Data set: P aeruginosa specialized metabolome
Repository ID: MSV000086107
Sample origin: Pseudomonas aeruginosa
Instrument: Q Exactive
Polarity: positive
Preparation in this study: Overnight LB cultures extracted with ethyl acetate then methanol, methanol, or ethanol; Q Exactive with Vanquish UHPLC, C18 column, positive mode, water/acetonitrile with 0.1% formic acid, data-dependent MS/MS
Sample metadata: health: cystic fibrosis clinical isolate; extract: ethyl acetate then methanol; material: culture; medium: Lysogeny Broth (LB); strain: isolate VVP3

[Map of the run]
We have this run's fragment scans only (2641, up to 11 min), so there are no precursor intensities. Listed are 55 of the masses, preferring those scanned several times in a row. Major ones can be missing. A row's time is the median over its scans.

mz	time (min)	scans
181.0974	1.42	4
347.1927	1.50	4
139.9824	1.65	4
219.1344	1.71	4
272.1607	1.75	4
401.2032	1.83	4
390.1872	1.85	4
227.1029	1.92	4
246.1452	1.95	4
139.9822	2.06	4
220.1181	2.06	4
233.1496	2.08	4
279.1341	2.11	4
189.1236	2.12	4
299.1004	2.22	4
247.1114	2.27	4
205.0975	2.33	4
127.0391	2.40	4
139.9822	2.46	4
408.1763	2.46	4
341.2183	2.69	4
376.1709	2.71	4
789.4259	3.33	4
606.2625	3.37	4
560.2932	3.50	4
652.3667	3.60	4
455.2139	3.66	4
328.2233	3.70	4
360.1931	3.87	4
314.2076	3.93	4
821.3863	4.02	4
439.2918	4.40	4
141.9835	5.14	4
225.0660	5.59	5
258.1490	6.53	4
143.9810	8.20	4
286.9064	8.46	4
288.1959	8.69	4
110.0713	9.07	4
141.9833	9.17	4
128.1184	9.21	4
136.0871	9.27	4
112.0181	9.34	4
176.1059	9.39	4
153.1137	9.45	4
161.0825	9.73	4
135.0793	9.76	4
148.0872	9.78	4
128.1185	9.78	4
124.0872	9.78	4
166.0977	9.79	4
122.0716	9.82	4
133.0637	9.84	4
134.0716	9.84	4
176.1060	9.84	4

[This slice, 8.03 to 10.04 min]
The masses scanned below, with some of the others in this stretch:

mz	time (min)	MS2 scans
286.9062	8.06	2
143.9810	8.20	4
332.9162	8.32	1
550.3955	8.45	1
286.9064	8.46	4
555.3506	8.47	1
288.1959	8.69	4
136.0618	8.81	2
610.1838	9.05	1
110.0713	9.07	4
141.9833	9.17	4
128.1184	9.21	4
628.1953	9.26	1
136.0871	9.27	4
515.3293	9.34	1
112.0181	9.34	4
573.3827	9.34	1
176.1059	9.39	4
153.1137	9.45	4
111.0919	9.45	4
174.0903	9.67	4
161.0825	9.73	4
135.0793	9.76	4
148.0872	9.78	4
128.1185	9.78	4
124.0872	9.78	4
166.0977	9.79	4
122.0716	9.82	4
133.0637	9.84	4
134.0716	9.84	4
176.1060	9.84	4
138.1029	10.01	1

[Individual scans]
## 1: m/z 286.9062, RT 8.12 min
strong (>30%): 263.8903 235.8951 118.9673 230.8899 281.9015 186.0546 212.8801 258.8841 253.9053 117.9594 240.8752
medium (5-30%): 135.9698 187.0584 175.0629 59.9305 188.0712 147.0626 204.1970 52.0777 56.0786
Likely inorganic or metal-containing ion. (p = 0.80)

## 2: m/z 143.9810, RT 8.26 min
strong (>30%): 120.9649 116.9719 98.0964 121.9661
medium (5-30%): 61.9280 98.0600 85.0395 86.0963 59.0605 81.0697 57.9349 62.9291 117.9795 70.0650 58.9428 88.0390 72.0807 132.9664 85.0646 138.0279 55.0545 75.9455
Not annotated.

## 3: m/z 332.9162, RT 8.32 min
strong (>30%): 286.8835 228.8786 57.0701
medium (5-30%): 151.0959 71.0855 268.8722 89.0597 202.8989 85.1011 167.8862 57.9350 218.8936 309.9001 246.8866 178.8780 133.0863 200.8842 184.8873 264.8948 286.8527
Likely inorganic or metal-containing ion. (p = 0.80)

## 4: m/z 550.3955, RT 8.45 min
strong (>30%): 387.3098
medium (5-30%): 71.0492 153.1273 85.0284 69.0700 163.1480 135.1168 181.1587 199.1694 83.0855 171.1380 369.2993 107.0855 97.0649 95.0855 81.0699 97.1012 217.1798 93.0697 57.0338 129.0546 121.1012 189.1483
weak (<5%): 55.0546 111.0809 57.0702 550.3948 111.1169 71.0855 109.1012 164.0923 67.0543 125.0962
Tentatively CCCCCCCCCC(CC(=O)OC(CCCCCCC)CC(=O)O)OC1OC(C)C(O)C(O)C1O or a related isomer (C28H52O9, [M+NH4]+). (p = 0.52).
Peak formulas, by exact mass: 550.3948 precursor; 387.3098 C22H43O5+ (C6H13NO4 lost); 369.2993 C22H41O4+ (C6H15NO5 lost); 217.1798 C12H25O3+; 199.1694 C12H23O2+; 189.1483 C10H21O3+; 181.1587 C12H21O+; 171.1380 C10H19O2+; 163.1480 C12H19+; 153.1273 C10H17O+; 135.1168 C10H15+; 129.0546 C6H9O3+; 121.1012 C9H13+; 111.0809 C7H11O+; 107.0855 C8H11+; 97.1012 C7H13+; 97.0649 C6H9O+; 95.0855 C7H11+; 93.0697 C7H9+; 85.0284 C4H5O2+; 83.0855 C6H11+; 81.0699 C6H9+; 71.0492 C4H7O+; 69.0700 C5H9+; 57.0702 C4H9+; 57.0338 C3H5O+; 55.0546 C4H7+
Structure candidates for C28H52O9 [M+NH4]+, most likely first: CCCCCCCCCC(CC(=O)OC(CCCCCCC)CC(=O)O)OC1OC(C)C(O)C(O)C1O (0.14); CCCCCCCCCC(CC(=O)O)OC(=O)CC(CCCCCCC)OC1OC(C)C(O)C(O)C1O (0.05); other (0.81)

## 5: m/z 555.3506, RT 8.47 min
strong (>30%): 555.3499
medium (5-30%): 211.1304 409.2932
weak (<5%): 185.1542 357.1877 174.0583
Elutes with scan 4, and the two masses fit one molecule, C28H52O9, as [M+NH4]+ there and [M+Na]+ here. That would make the ion C28H52NaO9+.
Peak formulas, by exact mass: 555.3499 precursor; 409.2932 C22H42NaO5+ (C6H10O4 lost); 357.1877 C16H30NaO7+ (C12H22O2 lost); 211.1304 C10H20NaO3+; 185.1542 C11H21O2+
Structure candidates for C28H52O9 [M+Na]+, most likely first: CCCCCCCC(CC(=O)OCC)OC(=O)CC(CCCCCCC)OC1OC(C)C(O)C(O)C1O (in silico) (0.06); CCCCCCCCCC(CC(=O)OC(CCCCCCC)CC(=O)O)OC1OC(C)C(O)C(O)C1O (0.06); CCCCCCCCCC(CC(=O)O)OC(=O)CC(CCCCCCC)OC1OC(C)C(O)C(O)C1O (0.05); CCCCCCCCC(CC(=O)O)OC(=O)CC(CCCCCCCC)OC1OC(C)C(O)C(O)C1O (0.04); other (0.79)

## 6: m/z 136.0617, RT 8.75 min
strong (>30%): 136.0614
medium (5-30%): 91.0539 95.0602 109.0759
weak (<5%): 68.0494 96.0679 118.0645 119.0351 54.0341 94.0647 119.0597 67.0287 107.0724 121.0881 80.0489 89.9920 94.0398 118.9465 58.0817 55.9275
The ion is C5H6N5+.

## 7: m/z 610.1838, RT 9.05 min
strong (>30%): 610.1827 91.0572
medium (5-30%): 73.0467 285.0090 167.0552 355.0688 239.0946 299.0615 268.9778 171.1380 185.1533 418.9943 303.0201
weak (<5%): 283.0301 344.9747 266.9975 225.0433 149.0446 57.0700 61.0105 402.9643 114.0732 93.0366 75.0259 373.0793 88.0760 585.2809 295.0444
Likely siloxane background ion. (p = 0.95)

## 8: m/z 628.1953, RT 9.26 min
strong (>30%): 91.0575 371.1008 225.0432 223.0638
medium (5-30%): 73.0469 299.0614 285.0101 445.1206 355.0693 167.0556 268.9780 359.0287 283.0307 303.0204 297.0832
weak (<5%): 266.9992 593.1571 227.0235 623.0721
Likely siloxane background ion. (p = 0.95)

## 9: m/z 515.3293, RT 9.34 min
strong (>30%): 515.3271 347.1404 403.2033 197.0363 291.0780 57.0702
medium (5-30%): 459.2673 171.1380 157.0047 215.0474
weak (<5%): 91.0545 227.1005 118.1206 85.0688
Precursor loses C4H8 to 459.2673. Fragments with one fitting formula: 171.1380 C10H19O2+, 91.0545 C7H7+, 57.0702 C4H9+. Formula candidates: C31H48O4P+ 0.39.

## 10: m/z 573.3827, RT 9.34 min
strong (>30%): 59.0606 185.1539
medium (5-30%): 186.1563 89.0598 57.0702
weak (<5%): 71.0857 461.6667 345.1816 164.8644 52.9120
Fragments with one fitting formula: 89.0598 C4H9O2+, 59.0606 C2H7N2+, 57.0702 C4H9+.

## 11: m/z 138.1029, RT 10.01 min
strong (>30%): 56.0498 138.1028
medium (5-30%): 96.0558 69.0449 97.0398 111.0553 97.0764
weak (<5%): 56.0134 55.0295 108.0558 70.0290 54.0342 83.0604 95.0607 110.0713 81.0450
C7H12N3+; most likely C7H11N3 as [M+H]+. No structure assigned. (p = 0.82).
Peak formulas, by exact mass: 138.1028 precursor; 97.0764 C5H9N2+ (C2H3N lost); 96.0558 C4H6N3+ (C3H6 lost); 69.0449 C3H5N2+ (C4H7N lost); 56.0498 C3H6N+ (C4H6N2 lost)
Structure candidates for C7H11N3 [M+H]+, most likely first: Isaxonine, CC(C)Nc1ncccn1 (0.06); N'-(ethenyliminomethyl)-N-ethylideneethanimidamide, C=CN=CN=C(C)N=CC (0.04); other (0.90)

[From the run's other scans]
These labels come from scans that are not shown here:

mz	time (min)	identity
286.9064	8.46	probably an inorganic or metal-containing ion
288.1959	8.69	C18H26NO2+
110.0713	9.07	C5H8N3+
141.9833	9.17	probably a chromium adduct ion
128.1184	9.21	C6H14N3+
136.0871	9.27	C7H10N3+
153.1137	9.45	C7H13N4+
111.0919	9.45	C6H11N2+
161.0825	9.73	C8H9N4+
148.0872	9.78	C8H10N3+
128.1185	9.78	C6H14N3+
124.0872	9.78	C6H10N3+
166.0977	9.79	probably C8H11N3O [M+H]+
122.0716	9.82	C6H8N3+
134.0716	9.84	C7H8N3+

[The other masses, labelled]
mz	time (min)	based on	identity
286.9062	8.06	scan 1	probably an inorganic or metal-containing ion
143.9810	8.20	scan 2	unassigned
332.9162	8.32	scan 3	probably an inorganic or metal-containing ion
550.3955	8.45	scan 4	tentatively CCCCCCCCCC(CC(=O)OC(CCCCCCC)CC(=O)O)OC1OC(C)C(O)C(O)C1O or an isomer, C28H52O9 [M+NH4]+
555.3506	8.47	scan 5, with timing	probably [M+Na]+ of the molecule that gives 550.3955 (C28H52O9)
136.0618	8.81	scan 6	probably C5H6N5+
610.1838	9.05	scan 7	probably a siloxane background ion
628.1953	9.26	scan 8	probably a siloxane background ion
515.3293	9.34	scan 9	unassigned
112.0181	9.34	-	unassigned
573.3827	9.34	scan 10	unassigned
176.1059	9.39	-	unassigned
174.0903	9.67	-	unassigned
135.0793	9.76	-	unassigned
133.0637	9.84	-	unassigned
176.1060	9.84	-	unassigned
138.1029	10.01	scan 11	probably C7H11N3 [M+H]+

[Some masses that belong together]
- At 8.45 min, 2 masses probably come from one molecule, tentatively CCCCCCCCCC(CC(=O)OC(CCCCCCC)CC(=O)O)OC1OC(C)C(O)C(O)C1O or an isomer (C28H52O9): 550.3955 [M+NH4]+ and 555.3506 [M+Na]+.